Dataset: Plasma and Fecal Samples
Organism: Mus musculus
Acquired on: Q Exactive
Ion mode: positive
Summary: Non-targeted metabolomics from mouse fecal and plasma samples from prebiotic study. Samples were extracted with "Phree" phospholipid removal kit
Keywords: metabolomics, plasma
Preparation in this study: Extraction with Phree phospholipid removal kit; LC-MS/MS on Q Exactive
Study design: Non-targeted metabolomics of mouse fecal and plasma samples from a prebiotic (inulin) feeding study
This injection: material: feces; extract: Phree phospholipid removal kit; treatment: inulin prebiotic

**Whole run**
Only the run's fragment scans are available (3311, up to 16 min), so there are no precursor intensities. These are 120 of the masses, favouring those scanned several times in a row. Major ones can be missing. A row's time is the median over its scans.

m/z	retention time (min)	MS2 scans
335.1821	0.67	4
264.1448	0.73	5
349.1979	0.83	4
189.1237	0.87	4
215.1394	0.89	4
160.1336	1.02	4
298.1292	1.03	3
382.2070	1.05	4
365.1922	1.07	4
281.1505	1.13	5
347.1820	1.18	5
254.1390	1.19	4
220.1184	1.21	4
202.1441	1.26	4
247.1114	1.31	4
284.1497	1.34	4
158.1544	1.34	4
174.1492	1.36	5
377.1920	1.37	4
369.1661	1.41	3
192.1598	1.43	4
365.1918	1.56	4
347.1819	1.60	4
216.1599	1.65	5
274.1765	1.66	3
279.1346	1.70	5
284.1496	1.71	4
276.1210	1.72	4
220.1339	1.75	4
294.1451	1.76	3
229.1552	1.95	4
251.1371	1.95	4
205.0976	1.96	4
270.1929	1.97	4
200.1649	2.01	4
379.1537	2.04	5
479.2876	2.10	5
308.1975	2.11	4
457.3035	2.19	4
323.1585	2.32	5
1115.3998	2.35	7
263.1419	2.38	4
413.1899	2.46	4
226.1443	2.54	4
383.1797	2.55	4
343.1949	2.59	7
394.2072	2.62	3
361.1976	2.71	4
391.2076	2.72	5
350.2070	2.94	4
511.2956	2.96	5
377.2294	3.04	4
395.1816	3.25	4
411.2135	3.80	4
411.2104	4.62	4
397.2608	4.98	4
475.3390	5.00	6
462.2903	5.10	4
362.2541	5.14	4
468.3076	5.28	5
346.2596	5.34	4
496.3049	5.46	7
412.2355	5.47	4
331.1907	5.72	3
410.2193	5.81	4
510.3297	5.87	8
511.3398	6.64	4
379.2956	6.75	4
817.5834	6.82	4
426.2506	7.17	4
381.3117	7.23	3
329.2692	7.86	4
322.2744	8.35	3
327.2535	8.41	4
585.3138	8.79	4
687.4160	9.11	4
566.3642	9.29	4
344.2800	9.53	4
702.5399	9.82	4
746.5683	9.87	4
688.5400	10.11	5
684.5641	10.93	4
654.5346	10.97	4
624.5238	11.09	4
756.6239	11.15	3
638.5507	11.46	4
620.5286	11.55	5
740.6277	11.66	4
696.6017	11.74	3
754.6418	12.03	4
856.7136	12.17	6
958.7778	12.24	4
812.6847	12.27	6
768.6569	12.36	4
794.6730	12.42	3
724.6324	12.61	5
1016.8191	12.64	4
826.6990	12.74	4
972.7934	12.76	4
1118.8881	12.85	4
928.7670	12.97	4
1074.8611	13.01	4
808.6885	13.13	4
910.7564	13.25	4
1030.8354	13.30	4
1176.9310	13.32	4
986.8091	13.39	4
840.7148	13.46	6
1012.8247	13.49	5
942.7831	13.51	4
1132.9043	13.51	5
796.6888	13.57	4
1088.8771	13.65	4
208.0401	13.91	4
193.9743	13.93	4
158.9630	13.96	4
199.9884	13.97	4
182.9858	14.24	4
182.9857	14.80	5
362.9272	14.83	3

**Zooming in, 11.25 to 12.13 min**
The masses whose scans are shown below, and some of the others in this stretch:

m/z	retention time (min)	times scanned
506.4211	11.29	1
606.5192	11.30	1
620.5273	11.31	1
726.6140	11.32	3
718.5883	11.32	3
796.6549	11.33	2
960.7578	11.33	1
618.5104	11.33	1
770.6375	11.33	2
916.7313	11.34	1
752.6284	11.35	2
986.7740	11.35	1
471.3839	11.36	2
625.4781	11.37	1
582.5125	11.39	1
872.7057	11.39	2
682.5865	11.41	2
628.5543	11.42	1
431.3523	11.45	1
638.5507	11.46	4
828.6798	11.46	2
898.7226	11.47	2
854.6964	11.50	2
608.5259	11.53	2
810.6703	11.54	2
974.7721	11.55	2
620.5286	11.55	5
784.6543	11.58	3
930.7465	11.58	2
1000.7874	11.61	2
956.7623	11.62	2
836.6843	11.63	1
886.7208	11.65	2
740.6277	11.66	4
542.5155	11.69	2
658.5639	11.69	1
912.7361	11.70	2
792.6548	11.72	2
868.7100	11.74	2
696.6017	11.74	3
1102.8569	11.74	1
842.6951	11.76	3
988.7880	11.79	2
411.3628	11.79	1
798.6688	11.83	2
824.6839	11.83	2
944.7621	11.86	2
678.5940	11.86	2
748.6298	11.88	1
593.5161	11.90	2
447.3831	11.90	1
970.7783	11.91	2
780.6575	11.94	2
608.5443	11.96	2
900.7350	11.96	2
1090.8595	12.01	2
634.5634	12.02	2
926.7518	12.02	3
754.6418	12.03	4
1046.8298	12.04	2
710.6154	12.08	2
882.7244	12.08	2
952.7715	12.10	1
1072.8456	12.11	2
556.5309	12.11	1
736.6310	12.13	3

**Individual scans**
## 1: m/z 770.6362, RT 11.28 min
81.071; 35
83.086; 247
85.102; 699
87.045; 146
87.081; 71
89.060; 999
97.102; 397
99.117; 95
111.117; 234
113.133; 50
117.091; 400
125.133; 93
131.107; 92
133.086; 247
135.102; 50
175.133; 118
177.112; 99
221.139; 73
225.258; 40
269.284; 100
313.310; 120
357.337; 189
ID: Best ion formula, uncertain: C41H88NO11+. Confidence 0.57.
Assigned peaks: m/z 83.086 C6H11+; m/z 85.102 C6H13+; m/z 87.045 C4H7O2+; m/z 87.081 C5H11O+; m/z 97.102 C7H13+; m/z 99.117 C7H15+; m/z 111.117 C8H15+; m/z 113.133 C8H17+; m/z 117.091 C6H13O2+; m/z 125.133 C9H17+; m/z 131.107 C7H15O2+; m/z 135.102 C6H15O3+; m/z 175.133 C9H19O3+; m/z 269.284 C18H37O+; m/z 313.310 C20H41O2+; m/z 357.337 C22H45O3+

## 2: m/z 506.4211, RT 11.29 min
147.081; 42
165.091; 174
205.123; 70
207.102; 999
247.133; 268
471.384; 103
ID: The ion is C31H56NO4+. Confidence 1.00. Class: Prenol lipids.
Assigned peaks: m/z 147.081 C10H11O+; m/z 165.091 C10H13O2+; m/z 205.123 C13H17O2+; m/z 207.102 C12H15O3+; m/z 247.133 C15H19O3+; m/z 471.384 C31H51O3+ (H2O + NH3 lost)

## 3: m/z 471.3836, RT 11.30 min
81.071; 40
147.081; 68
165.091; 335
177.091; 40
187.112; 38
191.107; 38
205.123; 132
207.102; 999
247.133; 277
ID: The ion is C31H51O3+. Confidence 1.00. Class: Prenol lipids.
Assigned peaks: m/z 81.071 C6H9+; m/z 147.081 C10H11O+; m/z 165.091 C10H13O2+; m/z 177.091 C11H13O2+; m/z 205.123 C13H17O2+; m/z 207.102 C12H15O3+; m/z 247.133 C15H19O3+

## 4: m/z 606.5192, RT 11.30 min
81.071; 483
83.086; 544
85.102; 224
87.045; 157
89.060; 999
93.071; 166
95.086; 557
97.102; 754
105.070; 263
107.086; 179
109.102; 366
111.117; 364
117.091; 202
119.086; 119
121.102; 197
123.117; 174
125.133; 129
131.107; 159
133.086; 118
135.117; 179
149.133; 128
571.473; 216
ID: By mass alone: 149.133 C11H17+, 135.117 C10H15+, 133.086 C6H13O3+, 125.133 C9H17+, 123.117 C9H15+, 121.102 C9H13+, 119.086 C9H11+, 117.091 C6H13O2+, 111.117 C8H15+, 109.102 C8H13+, 107.086 C8H11+, 105.070 C8H9+, 97.102 C7H13+, 95.086 C7H11+, 93.071 C7H9+, 89.060 C4H9O2+, 87.045 C4H7O2+, 85.102 C6H13+, 83.086 C6H11+, 81.071 C6H9+. Often a marker: 89.060 (polyethylene glycol unit); isomers are possible.

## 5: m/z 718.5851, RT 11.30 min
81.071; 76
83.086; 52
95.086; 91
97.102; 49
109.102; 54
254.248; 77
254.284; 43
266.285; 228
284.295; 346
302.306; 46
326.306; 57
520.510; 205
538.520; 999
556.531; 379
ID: A weak lead: HexCer 34:0;O3, C40H79NO9, [M+H]+. Confidence 0.60.
Assigned peaks: m/z 81.071 C6H9+; m/z 83.086 C6H11+; m/z 95.086 C7H11+; m/z 97.102 C7H13+; m/z 109.102 C8H13+; m/z 254.248 C16H32NO+; m/z 254.284 C17H36N+; m/z 266.285 C18H36N+; m/z 284.295 C18H38NO+; m/z 302.306 C18H40NO2+; m/z 326.306 C20H40NO2+; m/z 520.510 C34H66NO2+; m/z 538.520 C34H68NO3+; m/z 556.531 C34H70NO4+

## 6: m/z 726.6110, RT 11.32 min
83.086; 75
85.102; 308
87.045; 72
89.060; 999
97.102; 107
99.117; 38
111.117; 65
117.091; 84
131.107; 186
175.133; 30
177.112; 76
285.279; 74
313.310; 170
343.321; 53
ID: By mass alone: 131.107 C7H15O2+, 117.091 C6H13O2+, 111.117 C8H15+, 97.102 C7H13+, 89.060 C4H9O2+, 87.045 C4H7O2+, 85.102 C6H13+, 83.086 C6H11+. Often a marker: 89.060 (polyethylene glycol unit); isomers are possible.

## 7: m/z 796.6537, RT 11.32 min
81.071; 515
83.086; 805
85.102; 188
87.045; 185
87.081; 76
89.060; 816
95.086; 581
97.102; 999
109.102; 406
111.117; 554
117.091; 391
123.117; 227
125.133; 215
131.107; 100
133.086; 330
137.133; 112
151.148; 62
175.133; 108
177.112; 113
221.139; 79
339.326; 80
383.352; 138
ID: Best ion formula, uncertain: C43H90NO11+. Another ion of the same compound would help confirm this. Confidence 0.64.
Assigned peaks: m/z 81.071 C6H9+; m/z 83.086 C6H11+; m/z 85.102 C6H13+; m/z 87.045 C4H7O2+; m/z 87.081 C5H11O+; m/z 95.086 C7H11+; m/z 97.102 C7H13+; m/z 109.102 C8H13+; m/z 111.117 C8H15+; m/z 117.091 C6H13O2+; m/z 123.117 C9H15+; m/z 125.133 C9H17+; m/z 131.107 C7H15O2+; m/z 137.133 C10H17+; m/z 151.148 C11H19+; m/z 175.133 C9H19O3+; m/z 339.326 C22H43O2+; m/z 383.352 C24H47O3+

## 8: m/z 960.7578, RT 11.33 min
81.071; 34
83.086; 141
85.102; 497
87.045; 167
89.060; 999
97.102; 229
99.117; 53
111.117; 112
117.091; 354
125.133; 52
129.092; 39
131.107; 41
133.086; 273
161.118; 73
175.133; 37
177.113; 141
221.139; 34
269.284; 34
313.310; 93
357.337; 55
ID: Best ion formula, uncertain: C50H106NO15+. Confidence 0.56.
Assigned peaks: m/z 83.086 C6H11+; m/z 85.102 C6H13+; m/z 87.045 C4H7O2+; m/z 89.060 C4H9O2+; m/z 97.102 C7H13+; m/z 99.117 C7H15+; m/z 111.117 C8H15+; m/z 117.091 C6H13O2+; m/z 125.133 C9H17+; m/z 131.107 C7H15O2+; m/z 133.086 C6H13O3+; m/z 161.118 C8H17O3+; m/z 177.113 C8H17O4+; m/z 313.310 C20H41O2+; m/z 357.337 C22H45O3+

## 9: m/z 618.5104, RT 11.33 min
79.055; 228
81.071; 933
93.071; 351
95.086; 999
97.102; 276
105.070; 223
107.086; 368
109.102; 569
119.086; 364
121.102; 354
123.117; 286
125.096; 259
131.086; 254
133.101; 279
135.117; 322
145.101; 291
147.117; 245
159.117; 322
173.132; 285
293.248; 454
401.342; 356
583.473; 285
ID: Best ion formula, uncertain: C38H68NO5+. Confidence 0.56.
Assigned peaks: m/z 79.055 C6H7+; m/z 81.071 C6H9+; m/z 93.071 C7H9+; m/z 95.086 C7H11+; m/z 97.102 C7H13+; m/z 105.070 C8H9+; m/z 107.086 C8H11+; m/z 109.102 C8H13+; m/z 119.086 C9H11+; m/z 121.102 C9H13+; m/z 123.117 C9H15+; m/z 125.096 C8H13O+; m/z 131.086 C10H11+; m/z 133.101 C10H13+; m/z 135.117 C10H15+; m/z 145.101 C11H13+; m/z 147.117 C11H15+; m/z 159.117 C12H15+; m/z 173.132 C13H17+; m/z 293.248 C19H33O2+; m/z 401.342 C27H45O2+; m/z 583.473 C38H63O4+ (H2O + NH3 lost)

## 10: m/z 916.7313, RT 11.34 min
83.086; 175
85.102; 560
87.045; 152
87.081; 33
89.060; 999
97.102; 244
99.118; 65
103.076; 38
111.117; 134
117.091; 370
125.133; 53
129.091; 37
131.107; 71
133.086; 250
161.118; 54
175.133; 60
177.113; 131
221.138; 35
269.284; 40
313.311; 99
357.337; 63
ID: By mass alone: 133.086 C6H13O3+, 131.107 C7H15O2+, 125.133 C9H17+, 117.091 C6H13O2+, 111.117 C8H15+, 99.118 C7H15+, 97.102 C7H13+, 89.060 C4H9O2+, 87.045 C4H7O2+, 85.102 C6H13+, 83.086 C6H11+. Often a marker: 133.086 (polyethylene glycol unit), 89.060 (polyethylene glycol unit); isomers are possible.

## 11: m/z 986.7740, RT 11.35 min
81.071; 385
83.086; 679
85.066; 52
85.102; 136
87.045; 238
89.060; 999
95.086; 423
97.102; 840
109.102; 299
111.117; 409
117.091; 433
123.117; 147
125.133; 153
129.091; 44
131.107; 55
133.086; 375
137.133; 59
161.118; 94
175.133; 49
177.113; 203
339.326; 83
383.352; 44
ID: By mass alone: 161.118 C8H17O3+, 137.133 C10H17+, 133.086 C6H13O3+, 131.107 C7H15O2+, 125.133 C9H17+, 123.117 C9H15+, 117.091 C6H13O2+, 111.117 C8H15+, 109.102 C8H13+, 97.102 C7H13+, 95.086 C7H11+, 89.060 C4H9O2+, 87.045 C4H7O2+, 85.102 C6H13+, 85.066 C5H9O+, 83.086 C6H11+, 81.071 C6H9+. Often a marker: 133.086 (polyethylene glycol unit), 89.060 (polyethylene glycol unit); isomers are possible.

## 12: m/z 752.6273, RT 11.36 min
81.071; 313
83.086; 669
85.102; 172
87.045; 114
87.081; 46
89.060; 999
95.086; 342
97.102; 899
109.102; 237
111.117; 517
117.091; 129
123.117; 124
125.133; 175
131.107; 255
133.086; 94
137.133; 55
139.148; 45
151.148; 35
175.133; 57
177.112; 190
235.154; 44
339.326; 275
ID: Ranked ion formulas (unconfirmed): C41H86NO10+ 0.11. By mass alone: 137.133 C10H17+, 131.107 C7H15O2+, 125.133 C9H17+, 123.117 C9H15+, 117.091 C6H13O2+, 111.117 C8H15+, 109.102 C8H13+, 97.102 C7H13+, 95.086 C7H11+, 89.060 C4H9O2+, 87.045 C4H7O2+, 85.102 C6H13+, 83.086 C6H11+, 81.071 C6H9+. Often a marker: 89.060 (polyethylene glycol unit); isomers are possible.

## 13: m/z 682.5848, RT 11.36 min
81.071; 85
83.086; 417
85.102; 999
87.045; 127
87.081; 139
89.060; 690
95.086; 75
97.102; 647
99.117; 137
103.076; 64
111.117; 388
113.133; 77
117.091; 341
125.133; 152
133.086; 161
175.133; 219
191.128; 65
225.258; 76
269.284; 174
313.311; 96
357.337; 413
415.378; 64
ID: Best ion formula, uncertain: C37H80NO9+. Confidence 0.56.
Assigned peaks: m/z 81.071 C6H9+; m/z 83.086 C6H11+; m/z 85.102 C6H13+; m/z 87.045 C4H7O2+; m/z 87.081 C5H11O+; m/z 95.086 C7H11+; m/z 97.102 C7H13+; m/z 99.117 C7H15+; m/z 103.076 C5H11O2+; m/z 111.117 C8H15+; m/z 113.133 C8H17+; m/z 117.091 C6H13O2+; m/z 125.133 C9H17+; m/z 175.133 C9H19O3+; m/z 191.128 C9H19O4+; m/z 225.258 C16H33+; m/z 269.284 C18H37O+; m/z 313.311 C20H41O2+; m/z 357.337 C22H45O3+

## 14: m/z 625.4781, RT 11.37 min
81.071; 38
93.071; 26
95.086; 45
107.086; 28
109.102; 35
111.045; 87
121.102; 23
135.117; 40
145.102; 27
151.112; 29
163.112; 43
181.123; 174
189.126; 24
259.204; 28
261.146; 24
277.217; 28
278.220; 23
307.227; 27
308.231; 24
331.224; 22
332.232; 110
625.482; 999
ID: Best ion formula, uncertain: C38H66NaO5+. Another ion of the same compound would help confirm this. Confidence 0.64.
Assigned peaks: m/z 81.071 C6H9+; m/z 93.071 C7H9+; m/z 95.086 C7H11+; m/z 107.086 C8H11+; m/z 109.102 C8H13+; m/z 111.045 C6H7O2+; m/z 121.102 C9H13+; m/z 135.117 C10H15+; m/z 145.102 C11H13+; m/z 151.112 C10H15O+; m/z 163.112 C11H15O+; m/z 181.123 C11H17O2+; m/z 189.126 C11H18NaO+; m/z 259.204 C16H28NaO+; m/z 261.146 C14H22NaO3+; m/z 277.217 C18H29O2+; m/z 307.227 C19H31O3+; m/z 625.482 precursor

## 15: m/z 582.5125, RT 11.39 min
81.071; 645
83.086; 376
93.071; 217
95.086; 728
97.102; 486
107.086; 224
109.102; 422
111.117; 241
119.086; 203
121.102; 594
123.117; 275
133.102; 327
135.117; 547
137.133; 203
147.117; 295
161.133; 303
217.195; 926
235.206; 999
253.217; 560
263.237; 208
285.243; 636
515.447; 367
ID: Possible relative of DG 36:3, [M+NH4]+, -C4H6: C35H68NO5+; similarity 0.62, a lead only. Ranked ion formulas (unconfirmed): C35H68NO5+ 0.48. By mass alone: 161.133 C12H17+, 147.117 C11H15+, 137.133 C10H17+, 135.117 C10H15+, 133.102 C10H13+, 123.117 C9H15+, 121.102 C9H13+, 119.086 C9H11+, 111.117 C8H15+, 109.102 C8H13+, 107.086 C8H11+, 97.102 C7H13+, 95.086 C7H11+, 93.071 C7H9+, 83.086 C6H11+, 81.071 C6H9+.

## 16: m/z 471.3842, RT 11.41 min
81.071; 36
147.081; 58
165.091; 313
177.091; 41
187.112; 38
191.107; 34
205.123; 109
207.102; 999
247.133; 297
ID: The ion is C31H51O3+. Confidence 1.00. Class: Prenol lipids.
Assigned peaks: m/z 147.081 C10H11O+; m/z 165.091 C10H13O2+; m/z 177.091 C11H13O2+; m/z 205.123 C13H17O2+; m/z 207.102 C12H15O3+; m/z 247.133 C15H19O3+

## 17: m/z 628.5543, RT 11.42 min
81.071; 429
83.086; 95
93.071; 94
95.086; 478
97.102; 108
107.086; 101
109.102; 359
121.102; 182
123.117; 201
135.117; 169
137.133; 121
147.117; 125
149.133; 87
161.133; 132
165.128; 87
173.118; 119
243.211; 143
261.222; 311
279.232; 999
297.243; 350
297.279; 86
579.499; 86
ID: C37H74NO6+; most likely C37H70O6 as [M+NH4]+. No structure assigned. Confidence 0.97. Class: Fatty Acyls.
Assigned peaks: m/z 81.071 C6H9+; m/z 83.086 C6H11+; m/z 93.071 C7H9+; m/z 95.086 C7H11+; m/z 97.102 C7H13+; m/z 107.086 C8H11+; m/z 109.102 C8H13+; m/z 121.102 C9H13+; m/z 123.117 C9H15+; m/z 135.117 C10H15+; m/z 137.133 C10H17+; m/z 147.117 C11H15+; m/z 149.133 C11H17+; m/z 161.133 C12H17+; m/z 165.128 C11H17O+; m/z 173.118 C9H17O3+; m/z 243.211 C18H27+; m/z 261.222 C18H29O+; m/z 279.232 C18H31O2+; m/z 297.243 C18H33O3+; m/z 297.279 C19H37O2+; m/z 579.499 C36H67O5+

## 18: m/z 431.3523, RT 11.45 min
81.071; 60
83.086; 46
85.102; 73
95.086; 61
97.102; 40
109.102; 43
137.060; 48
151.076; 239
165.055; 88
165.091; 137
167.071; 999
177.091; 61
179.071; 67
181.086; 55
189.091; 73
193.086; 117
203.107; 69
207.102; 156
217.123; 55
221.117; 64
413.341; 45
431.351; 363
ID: The ion is C28H47O3+. Confidence 0.99. Class: Prenol lipids.
Assigned peaks: m/z 81.071 C6H9+; m/z 83.086 C6H11+; m/z 85.102 C6H13+; m/z 95.086 C7H11+; m/z 97.102 C7H13+; m/z 109.102 C8H13+; m/z 137.060 C8H9O2+; m/z 151.076 C9H11O2+; m/z 165.055 C9H9O3+; m/z 165.091 C10H13O2+; m/z 167.071 C9H11O3+; m/z 177.091 C11H13O2+; m/z 179.071 C10H11O3+; m/z 181.086 C10H13O3+; m/z 189.091 C12H13O2+; m/z 193.086 C11H13O3+; m/z 203.107 C13H15O2+; m/z 207.102 C12H15O3+; m/z 217.123 C14H17O2+; m/z 221.117 C13H17O3+; m/z 413.341 C28H45O2+ (H2O lost); m/z 431.351 precursor

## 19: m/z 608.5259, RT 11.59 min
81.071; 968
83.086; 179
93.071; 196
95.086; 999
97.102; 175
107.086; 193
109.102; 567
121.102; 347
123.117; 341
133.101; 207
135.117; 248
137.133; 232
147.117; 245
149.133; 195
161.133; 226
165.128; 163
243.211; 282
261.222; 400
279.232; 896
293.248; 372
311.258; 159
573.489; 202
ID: C37H70NO5+; most likely C37H66O5 as [M+NH4]+. No structure assigned. Confidence 0.93.
Assigned peaks: m/z 81.071 C6H9+; m/z 83.086 C6H11+; m/z 93.071 C7H9+; m/z 95.086 C7H11+; m/z 97.102 C7H13+; m/z 107.086 C8H11+; m/z 109.102 C8H13+; m/z 121.102 C9H13+; m/z 123.117 C9H15+; m/z 133.101 C10H13+; m/z 135.117 C10H15+; m/z 137.133 C10H17+; m/z 147.117 C11H15+; m/z 149.133 C11H17+; m/z 161.133 C12H17+; m/z 165.128 C11H17O+; m/z 243.211 C18H27+; m/z 261.222 C18H29O+; m/z 279.232 C18H31O2+; m/z 293.248 C19H33O2+; m/z 311.258 C19H35O3+; m/z 573.489 C37H65O4+ (H2O + NH3 lost)

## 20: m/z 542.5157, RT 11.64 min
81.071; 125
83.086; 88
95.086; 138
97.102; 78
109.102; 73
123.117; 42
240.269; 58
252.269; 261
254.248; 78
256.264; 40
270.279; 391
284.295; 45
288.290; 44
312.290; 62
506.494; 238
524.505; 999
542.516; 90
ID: C33H68NO4+; most likely C33H67NO4 as [M+H]+. No structure assigned. Confidence 0.99. Class: Sphingolipids.
Assigned peaks: m/z 81.071 C6H9+; m/z 83.086 C6H11+; m/z 95.086 C7H11+; m/z 97.102 C7H13+; m/z 109.102 C8H13+; m/z 123.117 C9H15+; m/z 240.269 C16H34N+; m/z 252.269 C17H34N+; m/z 254.248 C16H32NO+; m/z 270.279 C17H36NO+; m/z 284.295 C18H38NO+; m/z 288.290 C17H38NO2+; m/z 312.290 C19H38NO2+; m/z 506.494 C33H64NO2+ (2 H2O lost); m/z 524.505 C33H66NO3+ (H2O lost); m/z 542.516 precursor

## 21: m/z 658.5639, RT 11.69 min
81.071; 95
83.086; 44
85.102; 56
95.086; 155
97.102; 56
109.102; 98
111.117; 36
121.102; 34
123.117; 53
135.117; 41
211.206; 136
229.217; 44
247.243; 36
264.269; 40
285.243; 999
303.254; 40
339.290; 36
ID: C38H76NO7+; most likely C38H72O7 as [M+NH4]+. No structure assigned. Confidence 0.76. Class: Glycerolipids.
Assigned peaks: m/z 81.071 C6H9+; m/z 83.086 C6H11+; m/z 85.102 C6H13+; m/z 95.086 C7H11+; m/z 97.102 C7H13+; m/z 109.102 C8H13+; m/z 123.117 C9H15+; m/z 135.117 C10H15+; m/z 211.206 C14H27O+; m/z 229.217 C14H29O2+; m/z 285.243 C17H33O3+

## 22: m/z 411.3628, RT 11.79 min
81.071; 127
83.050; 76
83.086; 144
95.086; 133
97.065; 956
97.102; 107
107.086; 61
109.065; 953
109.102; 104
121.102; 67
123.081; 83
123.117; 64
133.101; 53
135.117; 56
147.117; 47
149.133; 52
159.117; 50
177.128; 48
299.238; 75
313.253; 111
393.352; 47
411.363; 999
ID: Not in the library, but it fragments like Brassicasterol (CC(C)C(C)C=CC(C)C1CCC2C3CC=C4CC(O)CCC4(C)C3CCC12C) offset by +12.0000 = +C. So [M+H]+ of C29H46O. The formula is firmer than the structure.
Assigned peaks: m/z 81.071 C6H9+; m/z 83.050 C5H7O+; m/z 83.086 C6H11+; m/z 95.086 C7H11+; m/z 97.065 C6H9O+; m/z 97.102 C7H13+; m/z 107.086 C8H11+; m/z 109.065 C7H9O+; m/z 109.102 C8H13+; m/z 121.102 C9H13+; m/z 123.081 C8H11O+; m/z 123.117 C9H15+; m/z 133.101 C10H13+; m/z 135.117 C10H15+; m/z 147.117 C11H15+; m/z 149.133 C11H17+; m/z 159.117 C12H15+; m/z 177.128 C12H17O+; m/z 393.352 C29H45+ (H2O lost); m/z 411.363 precursor

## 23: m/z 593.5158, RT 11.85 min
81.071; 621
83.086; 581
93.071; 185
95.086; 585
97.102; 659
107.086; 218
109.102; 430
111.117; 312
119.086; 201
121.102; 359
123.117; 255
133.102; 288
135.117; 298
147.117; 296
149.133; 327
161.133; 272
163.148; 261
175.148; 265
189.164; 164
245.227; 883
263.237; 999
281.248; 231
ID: The ion is C37H69O5+. Confidence 0.92. Class: Fatty Acyls.
Assigned peaks: m/z 81.071 C6H9+; m/z 83.086 C6H11+; m/z 93.071 C7H9+; m/z 95.086 C7H11+; m/z 97.102 C7H13+; m/z 107.086 C8H11+; m/z 109.102 C8H13+; m/z 111.117 C8H15+; m/z 119.086 C9H11+; m/z 121.102 C9H13+; m/z 123.117 C9H15+; m/z 133.102 C10H13+; m/z 135.117 C10H15+; m/z 147.117 C11H15+; m/z 149.133 C11H17+; m/z 161.133 C12H17+; m/z 163.148 C12H19+; m/z 175.148 C13H19+; m/z 189.164 C14H21+; m/z 245.227 C18H29+; m/z 263.237 C18H31O+; m/z 281.248 C18H33O2+

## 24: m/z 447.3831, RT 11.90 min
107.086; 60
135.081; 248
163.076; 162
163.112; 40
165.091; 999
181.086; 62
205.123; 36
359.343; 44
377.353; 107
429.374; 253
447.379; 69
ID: The ion is C29H51O3+. Confidence 1.00. Class: Prenol lipids.
Assigned peaks: m/z 107.086 C8H11+; m/z 135.081 C9H11O+; m/z 163.076 C10H11O2+; m/z 165.091 C10H13O2+; m/z 181.086 C10H13O3+; m/z 429.374 C29H49O2+ (H2O lost)

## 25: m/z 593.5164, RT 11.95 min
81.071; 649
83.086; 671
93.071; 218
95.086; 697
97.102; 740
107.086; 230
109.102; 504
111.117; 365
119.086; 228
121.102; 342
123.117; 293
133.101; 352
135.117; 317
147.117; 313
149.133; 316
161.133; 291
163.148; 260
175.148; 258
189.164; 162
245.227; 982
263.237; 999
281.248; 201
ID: C37H69O5+; most likely C37H68O5 as [M+H]+. No structure assigned. Confidence 0.91. Class: Fatty Acyls.
Ranked candidates for C37H68O5 [M+H]+: CCCCCCC(O)CC=CCCCCCCCC(=O)OC(CC=CCCCCCCCC(=O)OC)CCCCCC (0.23); COC(=O)CCCCCCCC=CCCCCCCCCOC(=O)CCCCCCCC=CCCCCCCCCO (in silico) (0.03); CCCCCCC=CCOC(=O)C(C)CCCCCCC(O)CCCCCCC(C)C(=O)OCC=CCCCCCC (0.03); something else (0.71)
Assigned peaks: m/z 81.071 C6H9+; m/z 83.086 C6H11+; m/z 93.071 C7H9+; m/z 95.086 C7H11+; m/z 97.102 C7H13+; m/z 107.086 C8H11+; m/z 109.102 C8H13+; m/z 111.117 C8H15+; m/z 119.086 C9H11+; m/z 121.102 C9H13+; m/z 123.117 C9H15+; m/z 133.101 C10H13+; m/z 135.117 C10H15+; m/z 147.117 C11H15+; m/z 149.133 C11H17+; m/z 161.133 C12H17+; m/z 163.148 C12H19+; m/z 175.148 C13H19+; m/z 189.164 C14H21+; m/z 245.227 C18H29+; m/z 263.237 C18H31O+; m/z 281.248 C18H33O2+

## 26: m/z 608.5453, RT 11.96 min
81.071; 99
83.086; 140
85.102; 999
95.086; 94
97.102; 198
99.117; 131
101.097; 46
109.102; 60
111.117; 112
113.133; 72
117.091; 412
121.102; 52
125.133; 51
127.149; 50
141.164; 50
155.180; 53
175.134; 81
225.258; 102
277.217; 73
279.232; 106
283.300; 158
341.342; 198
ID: C34H74NO7+; most likely C34H70O7 as [M+NH4]+. No structure assigned. Confidence 0.95. Class: Organooxygen compounds.
Ranked candidates for C34H70O7 [M+NH4]+: CCCCCCCCCCCCCCCCOCC(C)OCC(C)OCC(C)OCC(C)OCC(C)OCC(C)O (in silico) (0.21); something else (0.79)
Assigned peaks: m/z 81.071 C6H9+; m/z 83.086 C6H11+; m/z 85.102 C6H13+; m/z 95.086 C7H11+; m/z 97.102 C7H13+; m/z 99.117 C7H15+; m/z 101.097 C6H13O+; m/z 109.102 C8H13+; m/z 111.117 C8H15+; m/z 113.133 C8H17+; m/z 117.091 C6H13O2+; m/z 121.102 C9H13+; m/z 125.133 C9H17+; m/z 127.149 C9H19+; m/z 141.164 C10H21+; m/z 155.180 C11H23+; m/z 175.134 C9H19O3+; m/z 225.258 C16H33+; m/z 277.217 C18H29O2+; m/z 279.232 C18H31O2+; m/z 283.300 C19H39O+

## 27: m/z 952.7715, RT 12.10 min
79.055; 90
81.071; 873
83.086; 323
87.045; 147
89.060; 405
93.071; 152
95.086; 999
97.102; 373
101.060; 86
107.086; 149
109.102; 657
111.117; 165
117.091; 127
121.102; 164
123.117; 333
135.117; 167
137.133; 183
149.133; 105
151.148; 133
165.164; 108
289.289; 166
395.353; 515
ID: By mass alone: 165.164 C12H21+, 151.148 C11H19+, 149.133 C11H17+, 137.133 C10H17+, 135.117 C10H15+, 123.117 C9H15+, 121.102 C9H13+, 117.091 C6H13O2+, 111.117 C8H15+, 109.102 C8H13+, 107.086 C8H11+, 101.060 C5H9O2+, 97.102 C7H13+, 95.086 C7H11+, 93.071 C7H9+, 89.060 C4H9O2+, 87.045 C4H7O2+, 83.086 C6H11+, 81.071 C6H9+, 79.055 C6H7+. Often a marker: 89.060 (polyethylene glycol unit); isomers are possible.

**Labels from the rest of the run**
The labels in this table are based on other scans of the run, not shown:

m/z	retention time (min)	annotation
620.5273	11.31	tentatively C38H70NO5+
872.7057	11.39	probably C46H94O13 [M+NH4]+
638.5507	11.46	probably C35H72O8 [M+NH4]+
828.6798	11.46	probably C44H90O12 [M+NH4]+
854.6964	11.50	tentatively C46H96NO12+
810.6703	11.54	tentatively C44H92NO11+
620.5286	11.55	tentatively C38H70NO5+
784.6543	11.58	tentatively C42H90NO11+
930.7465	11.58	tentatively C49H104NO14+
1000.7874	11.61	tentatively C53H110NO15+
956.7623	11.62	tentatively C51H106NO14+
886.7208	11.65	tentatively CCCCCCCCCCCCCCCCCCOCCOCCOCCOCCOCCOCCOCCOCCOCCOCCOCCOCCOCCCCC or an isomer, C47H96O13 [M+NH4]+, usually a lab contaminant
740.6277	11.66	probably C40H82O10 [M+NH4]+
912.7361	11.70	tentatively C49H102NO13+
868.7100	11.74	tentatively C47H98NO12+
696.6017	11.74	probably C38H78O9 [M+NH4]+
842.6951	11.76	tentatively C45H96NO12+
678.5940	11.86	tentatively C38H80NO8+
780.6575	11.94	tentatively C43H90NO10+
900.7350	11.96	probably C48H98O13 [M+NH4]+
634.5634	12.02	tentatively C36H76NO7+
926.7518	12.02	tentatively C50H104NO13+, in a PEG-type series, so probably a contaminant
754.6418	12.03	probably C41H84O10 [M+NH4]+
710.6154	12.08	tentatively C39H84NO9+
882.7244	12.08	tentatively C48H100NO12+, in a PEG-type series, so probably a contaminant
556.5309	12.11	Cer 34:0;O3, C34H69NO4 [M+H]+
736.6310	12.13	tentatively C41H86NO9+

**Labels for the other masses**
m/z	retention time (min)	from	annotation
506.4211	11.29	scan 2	C31H56NO4+
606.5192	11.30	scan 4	unknown
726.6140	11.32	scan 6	unknown
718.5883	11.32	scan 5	tentatively HexCer 34:0;O3, C40H79NO9 [M+H]+
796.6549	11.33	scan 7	tentatively C43H90NO11+
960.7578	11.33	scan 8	tentatively C50H106NO15+
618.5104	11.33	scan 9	tentatively C38H68NO5+
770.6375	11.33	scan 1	tentatively C41H88NO11+
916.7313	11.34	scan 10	unknown
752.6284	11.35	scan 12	unknown
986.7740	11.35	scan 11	unknown
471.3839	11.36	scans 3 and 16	C31H51O3+
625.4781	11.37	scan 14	tentatively C38H66NaO5+
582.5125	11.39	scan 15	unknown
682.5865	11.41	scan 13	tentatively C37H80NO9+
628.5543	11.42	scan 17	probably C37H70O6 [M+NH4]+
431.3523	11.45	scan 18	C28H47O3+
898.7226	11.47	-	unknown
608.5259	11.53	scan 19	probably C37H66O5 [M+NH4]+
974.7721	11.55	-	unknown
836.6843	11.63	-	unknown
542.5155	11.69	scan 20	probably C33H67NO4 [M+H]+
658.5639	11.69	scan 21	probably C38H72O7 [M+NH4]+
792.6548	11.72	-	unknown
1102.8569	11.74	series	likely a PEG-type polymer or detergent, one of a series with steps of C2H4O
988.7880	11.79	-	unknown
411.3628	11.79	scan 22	probably C29H46O [M+H]+
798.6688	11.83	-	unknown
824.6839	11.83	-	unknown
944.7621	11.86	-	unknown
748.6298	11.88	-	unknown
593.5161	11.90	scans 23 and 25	probably C37H68O5 [M+H]+
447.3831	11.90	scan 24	C29H51O3+
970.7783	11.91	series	likely a PEG-type polymer or detergent, one of a series with steps of C2H4O
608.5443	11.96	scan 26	probably C34H70O7 [M+NH4]+
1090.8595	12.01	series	likely a PEG-type polymer or detergent, one of a series with steps of C2H4O
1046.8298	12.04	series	likely a PEG-type polymer or detergent, one of a series with steps of C2H4O
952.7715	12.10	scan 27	unknown
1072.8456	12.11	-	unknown